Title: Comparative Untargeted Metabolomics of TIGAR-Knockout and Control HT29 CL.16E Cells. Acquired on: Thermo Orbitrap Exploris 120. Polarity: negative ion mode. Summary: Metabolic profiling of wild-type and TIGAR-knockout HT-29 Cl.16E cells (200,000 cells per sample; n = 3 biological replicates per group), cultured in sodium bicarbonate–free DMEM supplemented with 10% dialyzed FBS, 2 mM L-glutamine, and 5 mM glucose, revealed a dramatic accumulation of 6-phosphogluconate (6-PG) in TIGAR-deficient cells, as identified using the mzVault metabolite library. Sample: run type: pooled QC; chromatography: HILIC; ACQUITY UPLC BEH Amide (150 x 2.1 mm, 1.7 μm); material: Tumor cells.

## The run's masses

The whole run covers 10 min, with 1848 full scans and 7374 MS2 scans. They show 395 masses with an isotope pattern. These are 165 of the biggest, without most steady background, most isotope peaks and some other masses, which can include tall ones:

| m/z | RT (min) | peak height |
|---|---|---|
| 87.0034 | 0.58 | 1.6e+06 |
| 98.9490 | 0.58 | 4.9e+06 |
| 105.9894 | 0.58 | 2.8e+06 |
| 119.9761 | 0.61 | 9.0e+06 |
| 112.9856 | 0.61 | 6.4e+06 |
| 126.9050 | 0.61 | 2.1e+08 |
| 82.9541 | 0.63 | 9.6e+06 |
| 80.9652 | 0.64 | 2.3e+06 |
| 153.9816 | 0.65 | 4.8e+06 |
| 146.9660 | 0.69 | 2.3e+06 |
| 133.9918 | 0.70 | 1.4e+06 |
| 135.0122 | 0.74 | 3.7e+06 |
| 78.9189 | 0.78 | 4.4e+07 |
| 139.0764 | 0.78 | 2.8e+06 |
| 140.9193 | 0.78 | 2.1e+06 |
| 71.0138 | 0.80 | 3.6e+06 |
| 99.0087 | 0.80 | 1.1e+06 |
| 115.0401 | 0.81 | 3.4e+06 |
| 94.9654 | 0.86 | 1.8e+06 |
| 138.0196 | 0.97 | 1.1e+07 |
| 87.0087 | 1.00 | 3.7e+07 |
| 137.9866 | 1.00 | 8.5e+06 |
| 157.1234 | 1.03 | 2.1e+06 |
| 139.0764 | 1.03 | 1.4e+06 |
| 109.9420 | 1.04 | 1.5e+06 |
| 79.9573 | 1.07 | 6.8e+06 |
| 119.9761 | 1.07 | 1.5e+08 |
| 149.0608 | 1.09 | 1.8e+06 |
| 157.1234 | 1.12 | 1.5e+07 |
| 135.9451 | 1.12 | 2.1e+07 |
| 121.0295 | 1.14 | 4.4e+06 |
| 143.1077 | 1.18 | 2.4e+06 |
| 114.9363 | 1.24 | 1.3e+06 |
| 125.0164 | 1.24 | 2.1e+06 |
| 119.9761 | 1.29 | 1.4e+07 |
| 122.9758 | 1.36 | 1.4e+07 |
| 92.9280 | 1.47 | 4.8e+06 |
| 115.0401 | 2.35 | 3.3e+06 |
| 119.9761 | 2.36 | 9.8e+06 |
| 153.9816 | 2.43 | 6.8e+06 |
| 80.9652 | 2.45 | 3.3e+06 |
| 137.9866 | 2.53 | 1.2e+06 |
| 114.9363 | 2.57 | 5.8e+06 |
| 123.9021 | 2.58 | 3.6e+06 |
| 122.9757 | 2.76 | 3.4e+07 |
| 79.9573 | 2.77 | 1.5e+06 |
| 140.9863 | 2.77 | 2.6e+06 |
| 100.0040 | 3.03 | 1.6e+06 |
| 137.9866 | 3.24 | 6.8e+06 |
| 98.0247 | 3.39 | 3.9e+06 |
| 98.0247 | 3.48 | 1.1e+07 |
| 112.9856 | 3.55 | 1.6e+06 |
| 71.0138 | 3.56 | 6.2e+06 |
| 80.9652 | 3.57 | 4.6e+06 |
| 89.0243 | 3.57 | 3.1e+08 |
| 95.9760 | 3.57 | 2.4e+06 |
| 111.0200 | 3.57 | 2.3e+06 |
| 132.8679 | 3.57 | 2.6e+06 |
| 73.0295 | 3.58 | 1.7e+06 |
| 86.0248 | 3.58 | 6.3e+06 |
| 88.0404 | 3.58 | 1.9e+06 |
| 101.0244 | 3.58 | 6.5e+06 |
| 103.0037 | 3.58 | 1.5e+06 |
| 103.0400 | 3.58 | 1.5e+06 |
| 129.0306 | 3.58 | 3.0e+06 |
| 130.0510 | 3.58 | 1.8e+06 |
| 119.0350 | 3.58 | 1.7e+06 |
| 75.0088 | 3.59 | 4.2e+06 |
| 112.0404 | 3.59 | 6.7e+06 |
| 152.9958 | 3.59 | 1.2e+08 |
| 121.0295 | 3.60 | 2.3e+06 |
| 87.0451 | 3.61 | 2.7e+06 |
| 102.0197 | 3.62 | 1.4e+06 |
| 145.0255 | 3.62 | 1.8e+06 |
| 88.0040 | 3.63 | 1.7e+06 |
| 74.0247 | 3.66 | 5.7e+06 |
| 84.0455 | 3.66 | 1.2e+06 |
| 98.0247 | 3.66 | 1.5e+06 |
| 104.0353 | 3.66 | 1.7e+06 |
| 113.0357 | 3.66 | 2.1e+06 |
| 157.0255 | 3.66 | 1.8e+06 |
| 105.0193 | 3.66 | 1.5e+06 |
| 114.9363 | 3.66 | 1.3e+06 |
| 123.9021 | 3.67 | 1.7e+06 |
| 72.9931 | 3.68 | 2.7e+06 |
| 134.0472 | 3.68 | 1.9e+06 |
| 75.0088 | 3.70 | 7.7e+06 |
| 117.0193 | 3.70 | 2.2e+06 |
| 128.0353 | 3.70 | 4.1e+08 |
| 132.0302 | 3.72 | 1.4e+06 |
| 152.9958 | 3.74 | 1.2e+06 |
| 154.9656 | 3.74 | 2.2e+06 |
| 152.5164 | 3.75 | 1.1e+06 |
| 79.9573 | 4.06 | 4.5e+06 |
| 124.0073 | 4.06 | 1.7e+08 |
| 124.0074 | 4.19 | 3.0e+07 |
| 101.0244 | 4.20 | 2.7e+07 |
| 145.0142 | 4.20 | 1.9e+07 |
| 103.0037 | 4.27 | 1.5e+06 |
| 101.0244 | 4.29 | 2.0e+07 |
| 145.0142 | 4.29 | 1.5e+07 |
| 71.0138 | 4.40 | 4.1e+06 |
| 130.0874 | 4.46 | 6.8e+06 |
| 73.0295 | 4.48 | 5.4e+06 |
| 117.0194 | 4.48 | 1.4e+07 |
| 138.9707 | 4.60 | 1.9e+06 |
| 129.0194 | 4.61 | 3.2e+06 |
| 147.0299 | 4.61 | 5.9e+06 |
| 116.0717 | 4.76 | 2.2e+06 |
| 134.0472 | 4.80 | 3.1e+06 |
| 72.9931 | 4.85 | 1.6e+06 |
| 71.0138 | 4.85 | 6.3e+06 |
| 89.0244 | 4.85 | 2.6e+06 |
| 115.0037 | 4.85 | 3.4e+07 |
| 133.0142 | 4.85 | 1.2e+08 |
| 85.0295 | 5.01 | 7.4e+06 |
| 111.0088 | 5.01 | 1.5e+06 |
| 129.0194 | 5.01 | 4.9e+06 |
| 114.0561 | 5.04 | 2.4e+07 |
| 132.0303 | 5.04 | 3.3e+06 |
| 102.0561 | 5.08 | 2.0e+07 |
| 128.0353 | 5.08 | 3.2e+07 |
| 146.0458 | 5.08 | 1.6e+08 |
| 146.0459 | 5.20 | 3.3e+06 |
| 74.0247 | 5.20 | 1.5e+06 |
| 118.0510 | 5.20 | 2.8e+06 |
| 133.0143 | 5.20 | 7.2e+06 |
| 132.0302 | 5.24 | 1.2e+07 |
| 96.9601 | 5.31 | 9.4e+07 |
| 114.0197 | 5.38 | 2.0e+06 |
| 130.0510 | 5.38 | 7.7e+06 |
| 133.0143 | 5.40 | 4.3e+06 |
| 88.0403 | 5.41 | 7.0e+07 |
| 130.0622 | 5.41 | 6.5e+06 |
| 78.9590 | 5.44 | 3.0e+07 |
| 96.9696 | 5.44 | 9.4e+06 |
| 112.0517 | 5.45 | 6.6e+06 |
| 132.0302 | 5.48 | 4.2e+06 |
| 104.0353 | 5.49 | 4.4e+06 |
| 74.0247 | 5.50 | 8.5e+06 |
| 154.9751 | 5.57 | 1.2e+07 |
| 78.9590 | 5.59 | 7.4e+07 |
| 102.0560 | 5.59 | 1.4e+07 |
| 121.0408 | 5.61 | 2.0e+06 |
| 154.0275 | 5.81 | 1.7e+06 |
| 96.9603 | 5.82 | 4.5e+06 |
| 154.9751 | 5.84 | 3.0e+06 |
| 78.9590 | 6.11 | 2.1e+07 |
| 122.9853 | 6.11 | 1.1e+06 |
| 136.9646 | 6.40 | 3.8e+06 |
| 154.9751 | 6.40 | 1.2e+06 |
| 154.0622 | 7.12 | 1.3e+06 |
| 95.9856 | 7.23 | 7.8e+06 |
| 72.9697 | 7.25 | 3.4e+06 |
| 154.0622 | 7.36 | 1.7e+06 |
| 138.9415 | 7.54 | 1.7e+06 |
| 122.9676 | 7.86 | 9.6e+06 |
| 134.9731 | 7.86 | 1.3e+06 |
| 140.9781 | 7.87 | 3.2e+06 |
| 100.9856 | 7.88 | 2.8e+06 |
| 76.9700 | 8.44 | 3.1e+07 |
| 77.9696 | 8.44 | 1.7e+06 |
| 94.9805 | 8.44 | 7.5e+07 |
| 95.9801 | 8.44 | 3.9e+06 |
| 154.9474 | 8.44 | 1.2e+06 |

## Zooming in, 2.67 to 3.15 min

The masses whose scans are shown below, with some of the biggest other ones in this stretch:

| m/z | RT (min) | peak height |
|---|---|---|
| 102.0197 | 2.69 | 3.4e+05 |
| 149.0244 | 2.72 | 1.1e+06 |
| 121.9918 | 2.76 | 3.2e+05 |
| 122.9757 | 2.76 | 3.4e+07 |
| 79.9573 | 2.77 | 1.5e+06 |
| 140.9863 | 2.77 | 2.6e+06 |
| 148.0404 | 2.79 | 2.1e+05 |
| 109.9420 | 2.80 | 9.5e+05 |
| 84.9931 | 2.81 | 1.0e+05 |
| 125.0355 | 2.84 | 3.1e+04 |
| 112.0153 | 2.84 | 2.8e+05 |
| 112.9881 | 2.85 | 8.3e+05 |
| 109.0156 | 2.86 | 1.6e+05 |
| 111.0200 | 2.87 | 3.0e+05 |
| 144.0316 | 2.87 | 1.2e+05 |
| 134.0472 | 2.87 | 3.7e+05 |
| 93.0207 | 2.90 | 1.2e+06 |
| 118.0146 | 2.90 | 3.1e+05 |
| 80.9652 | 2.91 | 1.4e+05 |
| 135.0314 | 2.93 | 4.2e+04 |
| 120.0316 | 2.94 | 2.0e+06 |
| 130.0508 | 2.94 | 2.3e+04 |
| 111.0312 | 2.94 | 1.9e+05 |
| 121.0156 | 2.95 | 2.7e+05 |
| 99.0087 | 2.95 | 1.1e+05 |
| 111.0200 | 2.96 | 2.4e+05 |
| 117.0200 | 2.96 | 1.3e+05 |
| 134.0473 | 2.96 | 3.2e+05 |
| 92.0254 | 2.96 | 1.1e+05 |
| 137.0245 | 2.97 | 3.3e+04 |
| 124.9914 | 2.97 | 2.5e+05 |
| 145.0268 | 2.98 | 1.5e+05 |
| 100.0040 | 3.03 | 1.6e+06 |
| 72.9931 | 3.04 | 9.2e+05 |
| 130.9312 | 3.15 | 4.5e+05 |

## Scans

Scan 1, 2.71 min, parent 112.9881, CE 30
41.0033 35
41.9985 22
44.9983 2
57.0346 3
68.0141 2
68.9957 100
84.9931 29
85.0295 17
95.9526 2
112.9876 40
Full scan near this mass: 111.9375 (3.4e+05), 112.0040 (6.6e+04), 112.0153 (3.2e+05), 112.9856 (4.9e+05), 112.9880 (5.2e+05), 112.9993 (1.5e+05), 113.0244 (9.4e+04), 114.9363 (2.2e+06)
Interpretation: Ion C4HO4-, likely [M-H]- of C4H2O4; structure open. The spectrum may be mixed.

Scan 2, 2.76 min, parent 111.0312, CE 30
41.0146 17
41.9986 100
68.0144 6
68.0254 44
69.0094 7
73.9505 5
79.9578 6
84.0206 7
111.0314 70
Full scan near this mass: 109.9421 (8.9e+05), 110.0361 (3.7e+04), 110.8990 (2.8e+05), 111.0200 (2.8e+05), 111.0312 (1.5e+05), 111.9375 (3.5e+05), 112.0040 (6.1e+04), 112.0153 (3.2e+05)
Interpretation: Ion formula C3H3N4O-; adduct and structure open. Estimated probability 1.00.
Annotated peaks: 41.9986 = CNO- (loss of C2H3N3); 69.0094 = C2HN2O- (loss of CH2N2); 111.0314 = precursor

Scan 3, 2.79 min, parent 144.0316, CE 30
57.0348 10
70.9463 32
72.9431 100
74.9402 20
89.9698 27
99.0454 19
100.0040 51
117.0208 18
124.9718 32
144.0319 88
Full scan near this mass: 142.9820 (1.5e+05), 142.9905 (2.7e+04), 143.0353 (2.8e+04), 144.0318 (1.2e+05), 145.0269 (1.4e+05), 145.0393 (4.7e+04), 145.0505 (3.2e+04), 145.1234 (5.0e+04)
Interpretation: Reads as inorganic or metal-containing ion. Estimated probability 0.80.

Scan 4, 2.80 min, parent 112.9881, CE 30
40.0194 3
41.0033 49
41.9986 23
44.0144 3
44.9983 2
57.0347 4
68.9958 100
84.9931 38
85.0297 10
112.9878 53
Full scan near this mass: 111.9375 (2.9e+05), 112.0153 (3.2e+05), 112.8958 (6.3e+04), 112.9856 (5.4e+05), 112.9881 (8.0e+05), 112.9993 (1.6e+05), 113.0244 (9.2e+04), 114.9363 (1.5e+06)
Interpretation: Ion C4HO4-, likely [M-H]- of C4H2O4; structure open. The spectrum may be mixed.

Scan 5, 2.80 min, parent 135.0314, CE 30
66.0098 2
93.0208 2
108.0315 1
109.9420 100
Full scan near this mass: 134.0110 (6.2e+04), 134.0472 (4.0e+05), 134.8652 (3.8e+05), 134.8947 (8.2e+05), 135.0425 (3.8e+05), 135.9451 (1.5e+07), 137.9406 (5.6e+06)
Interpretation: Best ion formula, uncertain: C5H3N4O-. Some main peaks are unassigned, so the spectrum may be mixed. The spectrum may be mixed.

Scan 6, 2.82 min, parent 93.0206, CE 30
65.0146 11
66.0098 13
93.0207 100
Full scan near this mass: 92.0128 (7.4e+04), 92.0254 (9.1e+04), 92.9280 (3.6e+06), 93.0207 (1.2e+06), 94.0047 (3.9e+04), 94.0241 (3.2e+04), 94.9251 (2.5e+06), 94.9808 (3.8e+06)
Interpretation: Ion C3HN4-, likely [M-H]- of C3H2N4; structure open. Estimated probability 1.00.
Structure candidates for C3H2N4 [M-H]-, most likely first: 2H-triazole-4-carbonitrile, N#Cc1cn[nH]n1, p=0.24; hydrazonomalononitrile, N#CC(C#N)=NN, p=0.10; 1H-1,2,4-triazole-5-carbonitrile, N#Cc1ncn[nH]1, p=0.09; other, p=0.57

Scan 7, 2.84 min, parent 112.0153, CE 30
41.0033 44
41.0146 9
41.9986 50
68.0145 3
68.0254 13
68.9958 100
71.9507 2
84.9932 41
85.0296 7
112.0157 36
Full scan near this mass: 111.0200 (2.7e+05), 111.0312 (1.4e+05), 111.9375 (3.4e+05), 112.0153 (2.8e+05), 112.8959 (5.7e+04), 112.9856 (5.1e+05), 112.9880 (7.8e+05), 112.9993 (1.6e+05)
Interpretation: Ion C3H2N3O2-, likely [M-H]- of C3H3N3O2; structure open. The spectrum may be mixed.

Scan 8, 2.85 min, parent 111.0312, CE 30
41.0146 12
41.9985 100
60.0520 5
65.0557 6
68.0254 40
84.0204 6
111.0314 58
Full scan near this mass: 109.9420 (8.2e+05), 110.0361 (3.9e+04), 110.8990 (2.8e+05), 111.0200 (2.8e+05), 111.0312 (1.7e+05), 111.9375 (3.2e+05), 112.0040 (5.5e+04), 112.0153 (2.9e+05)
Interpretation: Ion formula C3H3N4O-; adduct and structure open. Estimated probability 1.00.
Annotated peaks: 41.9985 = CNO- (loss of C2H3N3); 111.0314 = precursor

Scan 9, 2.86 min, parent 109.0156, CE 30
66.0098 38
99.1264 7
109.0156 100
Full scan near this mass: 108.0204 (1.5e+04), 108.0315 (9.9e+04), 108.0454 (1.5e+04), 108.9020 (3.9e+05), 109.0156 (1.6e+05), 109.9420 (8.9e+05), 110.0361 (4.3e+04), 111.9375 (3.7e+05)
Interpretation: Ion C3HN4O-, likely [M-H]- of C3H2N4O; structure open. This scan alone may not settle the call. Estimated probability 0.84. The spectrum may be mixed.

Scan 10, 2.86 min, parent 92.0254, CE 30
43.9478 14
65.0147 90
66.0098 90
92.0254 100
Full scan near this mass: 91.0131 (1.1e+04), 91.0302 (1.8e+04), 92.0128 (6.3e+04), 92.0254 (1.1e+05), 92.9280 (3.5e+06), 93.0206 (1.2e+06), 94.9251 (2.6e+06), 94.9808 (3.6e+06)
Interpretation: Ion C4H2N3-, likely [M-H]- of C4H3N3; structure open. Estimated probability 0.99.
Annotated peaks: 65.0147 = C3HN2- (loss of HCN); 92.0254 = precursor

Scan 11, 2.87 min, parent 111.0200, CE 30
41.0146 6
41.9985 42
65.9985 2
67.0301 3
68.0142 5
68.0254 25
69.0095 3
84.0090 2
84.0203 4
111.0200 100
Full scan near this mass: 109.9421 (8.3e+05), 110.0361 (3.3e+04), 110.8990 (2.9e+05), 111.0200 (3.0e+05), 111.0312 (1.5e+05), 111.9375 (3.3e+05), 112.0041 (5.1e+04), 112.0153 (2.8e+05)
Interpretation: Ion C4H3N2O2-, likely [M-H]- of C4H4N2O2; structure open. Estimated probability 1.00.
Annotated peaks: 41.9985 = CNO- (loss of C3H3NO); 65.9985 = C3NO- (loss of CH3NO); 67.0301 = C3H3N2- (loss of CO2); 68.0142 = C3H2NO- (loss of HNCO); 69.0095 = C2HN2O- (loss of C2H2O); 111.0200 = precursor
Structure candidates for C4H4N2O2 [M-H]-, most likely first: Uracil, O=c1cc[nH]c(=O)[nH]1, p=0.19; 4-hydroxy-1H-pyrimidin-6-one, O=c1cc(O)nc[nH]1, p=0.11; other, p=0.70

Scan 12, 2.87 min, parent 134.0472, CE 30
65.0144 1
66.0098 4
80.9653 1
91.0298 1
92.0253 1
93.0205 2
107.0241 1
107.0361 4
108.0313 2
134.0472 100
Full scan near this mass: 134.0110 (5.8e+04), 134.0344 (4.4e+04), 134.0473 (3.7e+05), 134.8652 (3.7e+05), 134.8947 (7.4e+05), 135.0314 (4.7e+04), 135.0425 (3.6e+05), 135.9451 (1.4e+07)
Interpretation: Ion C5H4N5-, likely [M-H]- of C5H5N5; structure open. Estimated probability 0.98.
Annotated peaks: 65.0144 = C3HN2- (loss of C2H3N3); 92.0253 = C4H2N3- (loss of CH2N2); 107.0361 = C4H3N4- (loss of HCN); 134.0472 = precursor

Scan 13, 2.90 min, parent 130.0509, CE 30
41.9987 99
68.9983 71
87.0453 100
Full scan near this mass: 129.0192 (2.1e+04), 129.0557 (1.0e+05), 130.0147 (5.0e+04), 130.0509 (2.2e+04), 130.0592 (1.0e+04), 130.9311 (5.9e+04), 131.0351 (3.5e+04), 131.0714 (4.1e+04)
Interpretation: Ion formula C5H8NO3-; adduct and structure open. Estimated probability 0.93.
Annotated peaks: 41.9987 = CNO- (loss of C4H8O2); 68.9983 = C3HO2- (loss of C2H7NO); 87.0453 = C4H7O2- (loss of HNCO)

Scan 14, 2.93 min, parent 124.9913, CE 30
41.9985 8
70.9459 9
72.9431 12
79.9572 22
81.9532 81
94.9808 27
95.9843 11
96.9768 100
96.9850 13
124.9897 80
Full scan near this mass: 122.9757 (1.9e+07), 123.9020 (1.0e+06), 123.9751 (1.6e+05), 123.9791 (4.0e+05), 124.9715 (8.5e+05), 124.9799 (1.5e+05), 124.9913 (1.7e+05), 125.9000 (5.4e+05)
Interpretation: Ion formula C2H5O4S-; adduct and structure open. The spectrum may be mixed.

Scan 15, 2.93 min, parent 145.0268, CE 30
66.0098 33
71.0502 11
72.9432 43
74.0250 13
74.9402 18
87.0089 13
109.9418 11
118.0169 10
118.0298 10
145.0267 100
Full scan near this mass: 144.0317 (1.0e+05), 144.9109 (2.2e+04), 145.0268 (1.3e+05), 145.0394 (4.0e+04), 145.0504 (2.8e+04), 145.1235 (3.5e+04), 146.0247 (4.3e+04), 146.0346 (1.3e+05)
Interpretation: Best ion formula, uncertain: C5HN6-. The spectrum may be mixed.

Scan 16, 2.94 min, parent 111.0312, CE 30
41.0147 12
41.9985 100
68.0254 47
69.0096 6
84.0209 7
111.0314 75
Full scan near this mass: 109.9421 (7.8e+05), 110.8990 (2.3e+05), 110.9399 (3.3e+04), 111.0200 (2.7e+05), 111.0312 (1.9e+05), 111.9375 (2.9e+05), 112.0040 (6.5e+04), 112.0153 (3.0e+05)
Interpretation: Ion formula C3H3N4O-; adduct and structure open. Estimated probability 1.00.
Annotated peaks: 41.9985 = CNO- (loss of C2H3N3); 69.0096 = C2HN2O- (loss of CH2N2); 111.0314 = precursor

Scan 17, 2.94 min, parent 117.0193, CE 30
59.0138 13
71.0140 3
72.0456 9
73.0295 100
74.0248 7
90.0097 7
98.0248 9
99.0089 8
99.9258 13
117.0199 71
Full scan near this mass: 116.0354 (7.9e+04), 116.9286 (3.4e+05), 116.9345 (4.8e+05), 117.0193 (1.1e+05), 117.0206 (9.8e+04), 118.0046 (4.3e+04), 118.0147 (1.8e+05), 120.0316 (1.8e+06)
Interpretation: Ion formula C4H5O4-; adduct and structure open. This scan alone may not settle the call. Estimated probability 0.98. The spectrum may be mixed.
Annotated peaks: 59.0138 = C2H3O2- (loss of C2H2O2); 73.0295 = C3H5O2- (loss of CO2); 99.0089 = C4H3O3- (loss of H2O); 117.0199 = precursor

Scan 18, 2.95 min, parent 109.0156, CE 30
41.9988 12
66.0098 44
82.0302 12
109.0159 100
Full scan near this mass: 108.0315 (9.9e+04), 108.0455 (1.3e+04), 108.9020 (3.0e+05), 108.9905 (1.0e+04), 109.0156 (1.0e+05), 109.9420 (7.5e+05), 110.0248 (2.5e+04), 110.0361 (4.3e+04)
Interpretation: Ion formula C3HN4O-; adduct and structure open. Estimated probability 0.98.
Annotated peaks: 41.9988 = CNO- (loss of C2HN3); 109.0159 = precursor

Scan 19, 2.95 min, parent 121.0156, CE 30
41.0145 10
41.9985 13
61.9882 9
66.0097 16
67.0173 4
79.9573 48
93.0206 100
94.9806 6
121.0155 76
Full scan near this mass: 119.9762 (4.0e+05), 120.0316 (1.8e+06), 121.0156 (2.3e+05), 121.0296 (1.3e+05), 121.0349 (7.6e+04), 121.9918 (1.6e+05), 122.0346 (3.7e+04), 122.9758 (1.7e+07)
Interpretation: Best ion formula, uncertain: C4HN4O-. Estimated probability 0.77. The spectrum may be mixed.

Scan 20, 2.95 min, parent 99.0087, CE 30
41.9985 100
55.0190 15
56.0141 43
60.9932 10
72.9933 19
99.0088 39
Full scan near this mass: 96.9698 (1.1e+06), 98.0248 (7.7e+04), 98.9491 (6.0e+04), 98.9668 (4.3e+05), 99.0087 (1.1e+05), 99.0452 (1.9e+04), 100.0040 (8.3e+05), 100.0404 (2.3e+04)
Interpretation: Ion C4H3O3-, likely [M-H]- of C4H4O3; structure open. The spectrum may be mixed.

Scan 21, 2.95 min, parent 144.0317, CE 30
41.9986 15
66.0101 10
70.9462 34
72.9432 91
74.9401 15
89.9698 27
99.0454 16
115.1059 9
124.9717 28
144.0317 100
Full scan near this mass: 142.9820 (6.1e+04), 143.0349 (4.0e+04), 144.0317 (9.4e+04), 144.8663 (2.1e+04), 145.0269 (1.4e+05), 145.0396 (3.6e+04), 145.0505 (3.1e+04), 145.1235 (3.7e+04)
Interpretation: Reads as inorganic or metal-containing ion. Estimated probability 0.80.

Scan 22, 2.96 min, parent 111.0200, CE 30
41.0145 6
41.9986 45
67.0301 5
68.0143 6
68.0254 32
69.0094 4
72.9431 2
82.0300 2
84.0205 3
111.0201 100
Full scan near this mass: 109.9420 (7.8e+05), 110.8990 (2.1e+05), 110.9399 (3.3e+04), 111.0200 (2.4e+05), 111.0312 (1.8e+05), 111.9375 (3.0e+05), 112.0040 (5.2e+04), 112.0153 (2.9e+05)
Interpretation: Ion C4H3N2O2-, likely [M-H]- of C4H4N2O2; structure open. Estimated probability 1.00.
Annotated peaks: 41.9986 = CNO- (loss of C3H3NO); 67.0301 = C3H3N2- (loss of CO2); 68.0143 = C3H2NO- (loss of HNCO); 69.0094 = C2HN2O- (loss of C2H2O); 111.0201 = precursor
Structure candidates for C4H4N2O2 [M-H]-, most likely first: Uracil, O=c1cc[nH]c(=O)[nH]1, p=0.19; 4-hydroxy-1H-pyrimidin-6-one, O=c1cc(O)nc[nH]1, p=0.11; other, p=0.70

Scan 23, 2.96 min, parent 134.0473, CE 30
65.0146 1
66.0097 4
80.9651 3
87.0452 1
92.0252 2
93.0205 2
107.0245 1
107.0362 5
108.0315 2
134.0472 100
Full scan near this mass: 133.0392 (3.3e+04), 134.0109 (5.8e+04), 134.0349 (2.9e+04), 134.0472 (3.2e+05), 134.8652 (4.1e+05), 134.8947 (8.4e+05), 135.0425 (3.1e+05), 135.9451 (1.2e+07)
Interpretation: Ion C5H4N5-, likely [M-H]- of C5H5N5; structure open. Estimated probability 0.98.
Annotated peaks: 65.0146 = C3HN2- (loss of C2H3N3); 92.0252 = C4H2N3- (loss of CH2N2); 107.0362 = C4H3N4- (loss of HCN); 134.0472 = precursor

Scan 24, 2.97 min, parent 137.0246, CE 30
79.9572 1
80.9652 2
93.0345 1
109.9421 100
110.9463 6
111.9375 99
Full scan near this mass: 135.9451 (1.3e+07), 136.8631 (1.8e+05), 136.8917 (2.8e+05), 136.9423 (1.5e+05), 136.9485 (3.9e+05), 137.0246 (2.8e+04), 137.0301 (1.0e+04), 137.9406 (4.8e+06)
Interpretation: Ion C7H5O3-, likely [M-H]- of C7H6O3; structure open. Some main peaks are unassigned, so the spectrum may be mixed. The spectrum may be mixed.

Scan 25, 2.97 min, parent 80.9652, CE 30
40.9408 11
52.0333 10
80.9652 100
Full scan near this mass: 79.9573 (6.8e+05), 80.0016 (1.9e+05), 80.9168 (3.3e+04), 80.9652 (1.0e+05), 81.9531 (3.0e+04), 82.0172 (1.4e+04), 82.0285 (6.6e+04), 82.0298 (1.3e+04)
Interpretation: Best ion formula, uncertain: HO3S-. This ion alone may not settle the call.

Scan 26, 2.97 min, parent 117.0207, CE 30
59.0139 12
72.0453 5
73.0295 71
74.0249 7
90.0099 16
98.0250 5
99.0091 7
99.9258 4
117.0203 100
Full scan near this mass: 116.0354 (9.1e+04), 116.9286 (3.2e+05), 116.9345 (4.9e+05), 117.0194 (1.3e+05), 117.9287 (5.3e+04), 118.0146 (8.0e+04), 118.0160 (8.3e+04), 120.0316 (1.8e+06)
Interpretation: By mass alone: 99.0091 C4H3O3-, 73.0295 C3H5O2-, 59.0139 C2H3O2-. No formula scored well. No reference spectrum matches. The spectrum may be mixed.

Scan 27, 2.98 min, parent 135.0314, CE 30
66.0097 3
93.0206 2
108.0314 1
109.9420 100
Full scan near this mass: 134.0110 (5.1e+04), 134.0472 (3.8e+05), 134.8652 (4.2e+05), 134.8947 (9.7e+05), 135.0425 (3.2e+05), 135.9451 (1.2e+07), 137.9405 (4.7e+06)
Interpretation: Best ion formula, uncertain: C5H3N4O-. Some main peaks are unassigned, so the spectrum may be mixed. The spectrum may be mixed.

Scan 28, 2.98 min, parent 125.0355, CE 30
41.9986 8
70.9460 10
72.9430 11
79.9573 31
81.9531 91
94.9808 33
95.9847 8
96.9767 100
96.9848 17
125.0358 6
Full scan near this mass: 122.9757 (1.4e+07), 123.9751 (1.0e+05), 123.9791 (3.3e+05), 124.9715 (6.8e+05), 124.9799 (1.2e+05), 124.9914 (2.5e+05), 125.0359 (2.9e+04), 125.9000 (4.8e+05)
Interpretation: Best ion formula, uncertain: C5H5N2O2-. The spectrum may be mixed.

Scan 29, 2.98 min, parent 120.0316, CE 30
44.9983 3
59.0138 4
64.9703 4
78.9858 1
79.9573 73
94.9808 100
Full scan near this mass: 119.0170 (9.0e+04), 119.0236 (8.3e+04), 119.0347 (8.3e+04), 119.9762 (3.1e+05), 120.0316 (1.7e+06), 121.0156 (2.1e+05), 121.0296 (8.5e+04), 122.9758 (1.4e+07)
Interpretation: Ion formula C4H2N5-; adduct and structure open. This scan alone may not settle the call. Some main peaks are unassigned, so the spectrum may be mixed.

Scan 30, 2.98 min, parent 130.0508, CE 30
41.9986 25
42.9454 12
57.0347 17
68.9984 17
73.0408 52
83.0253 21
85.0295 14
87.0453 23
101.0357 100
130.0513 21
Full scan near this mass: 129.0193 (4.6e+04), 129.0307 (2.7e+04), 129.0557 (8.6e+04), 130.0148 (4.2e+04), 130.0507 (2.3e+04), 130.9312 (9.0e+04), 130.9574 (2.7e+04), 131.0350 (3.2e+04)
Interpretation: By mass alone: 101.0357 C3H5N2O2-, 87.0453 C4H7O2-, 85.0295 C4H5O2-, 83.0253 C3H3N2O-, 73.0408 C2H5N2O-, 57.0347 C3H5O-. No formula scored well. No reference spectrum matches. The spectrum may be mixed.

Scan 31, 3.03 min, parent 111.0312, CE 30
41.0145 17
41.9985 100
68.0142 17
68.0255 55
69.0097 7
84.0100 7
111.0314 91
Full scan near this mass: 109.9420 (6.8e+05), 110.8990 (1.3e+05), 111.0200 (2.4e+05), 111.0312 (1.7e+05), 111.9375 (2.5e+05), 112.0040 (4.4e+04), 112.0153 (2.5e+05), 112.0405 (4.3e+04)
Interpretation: Ion formula C3H3N4O-; adduct and structure open. Estimated probability 1.00.
Annotated peaks: 41.9985 = CNO- (loss of C2H3N3); 69.0097 = C2HN2O- (loss of CH2N2); 111.0314 = precursor

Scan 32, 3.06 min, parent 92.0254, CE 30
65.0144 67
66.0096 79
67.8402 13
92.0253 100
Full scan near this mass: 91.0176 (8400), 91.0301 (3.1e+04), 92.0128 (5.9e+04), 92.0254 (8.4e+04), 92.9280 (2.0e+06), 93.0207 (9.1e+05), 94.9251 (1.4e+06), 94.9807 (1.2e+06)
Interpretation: Ion C4H2N3-, likely [M-H]- of C4H3N3; structure open. Estimated probability 0.99.
Annotated peaks: 65.0144 = C3HN2- (loss of HCN); 92.0253 = precursor

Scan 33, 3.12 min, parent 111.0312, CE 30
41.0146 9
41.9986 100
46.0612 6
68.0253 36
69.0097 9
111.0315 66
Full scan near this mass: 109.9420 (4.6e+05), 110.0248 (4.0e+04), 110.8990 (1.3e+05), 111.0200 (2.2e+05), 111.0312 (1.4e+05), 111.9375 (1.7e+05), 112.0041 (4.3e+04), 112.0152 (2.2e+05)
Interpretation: Ion formula C3H3N4O-; adduct and structure open. Estimated probability 1.00.
Annotated peaks: 41.9986 = CNO- (loss of C2H3N3); 69.0097 = C2HN2O- (loss of CH2N2); 111.0315 = precursor

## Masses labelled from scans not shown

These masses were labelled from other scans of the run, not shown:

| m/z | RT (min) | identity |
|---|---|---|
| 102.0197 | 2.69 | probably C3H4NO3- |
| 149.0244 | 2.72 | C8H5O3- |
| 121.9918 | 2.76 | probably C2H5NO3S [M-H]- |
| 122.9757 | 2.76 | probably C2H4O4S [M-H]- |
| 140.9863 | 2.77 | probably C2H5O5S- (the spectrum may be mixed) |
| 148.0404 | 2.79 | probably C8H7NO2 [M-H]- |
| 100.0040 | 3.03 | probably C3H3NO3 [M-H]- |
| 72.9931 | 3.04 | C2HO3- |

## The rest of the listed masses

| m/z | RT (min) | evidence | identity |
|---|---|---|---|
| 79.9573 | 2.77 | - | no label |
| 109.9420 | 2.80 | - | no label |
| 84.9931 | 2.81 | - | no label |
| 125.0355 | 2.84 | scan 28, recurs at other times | tentatively C5H5N2O2- (the spectrum may be mixed) (perhaps background, or a peak's tail) |
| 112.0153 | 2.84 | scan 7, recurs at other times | probably C3H3N3O2 [M-H]- (the spectrum may be mixed) (perhaps background, or a peak's tail) |
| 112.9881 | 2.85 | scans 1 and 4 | probably C4H2O4 [M-H]- (the spectrum may be mixed) |
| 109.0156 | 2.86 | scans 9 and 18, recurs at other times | probably C3H2N4O [M-H]- (the spectrum may be mixed) (perhaps background, or a peak's tail) |
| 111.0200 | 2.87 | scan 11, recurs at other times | probably C4H4N2O2 [M-H]- (perhaps background, or a peak's tail) |
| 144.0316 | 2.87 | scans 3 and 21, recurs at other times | probably an inorganic or metal-containing ion (perhaps background, or a peak's tail) |
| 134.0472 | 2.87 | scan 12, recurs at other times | probably C5H5N5 [M-H]- (perhaps background, or a peak's tail) |
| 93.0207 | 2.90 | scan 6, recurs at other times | probably C3H2N4 [M-H]- (perhaps background, or a peak's tail) |
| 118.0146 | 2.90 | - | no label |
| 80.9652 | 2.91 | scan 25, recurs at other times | tentatively HO3S- (perhaps background, or a peak's tail) |
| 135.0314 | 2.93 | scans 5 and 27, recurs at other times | tentatively C5H3N4O- (the spectrum may be mixed) (perhaps background, or a peak's tail) |
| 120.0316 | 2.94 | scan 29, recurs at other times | probably C4H2N5- (the spectrum may be mixed) (perhaps background, or a peak's tail) |
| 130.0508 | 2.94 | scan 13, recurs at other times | C5H8NO3- (perhaps background, or a peak's tail) |
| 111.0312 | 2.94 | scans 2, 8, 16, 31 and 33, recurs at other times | C3H3N4O- (perhaps background, or a peak's tail) |
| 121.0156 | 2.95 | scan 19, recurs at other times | tentatively C4HN4O- (the spectrum may be mixed) (perhaps background, or a peak's tail) |
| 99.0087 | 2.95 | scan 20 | probably C4H4O3 [M-H]- (the spectrum may be mixed) |
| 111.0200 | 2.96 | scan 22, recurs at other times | probably C4H4N2O2 [M-H]- (perhaps background, or a peak's tail) |
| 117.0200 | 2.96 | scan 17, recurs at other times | probably C4H5O4- (the spectrum may be mixed) (perhaps background, or a peak's tail) |
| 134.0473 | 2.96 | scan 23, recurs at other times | probably C5H5N5 [M-H]- (perhaps background, or a peak's tail) |
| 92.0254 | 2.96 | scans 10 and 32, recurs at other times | probably C4H3N3 [M-H]- (perhaps background, or a peak's tail) |
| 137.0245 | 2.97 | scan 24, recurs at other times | probably C7H6O3 [M-H]- (the spectrum may be mixed) (perhaps background, or a peak's tail) |
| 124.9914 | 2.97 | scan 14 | probably C2H5O4S- (the spectrum may be mixed) |
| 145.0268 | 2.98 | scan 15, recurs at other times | tentatively C5HN6- (the spectrum may be mixed) (perhaps background, or a peak's tail) |
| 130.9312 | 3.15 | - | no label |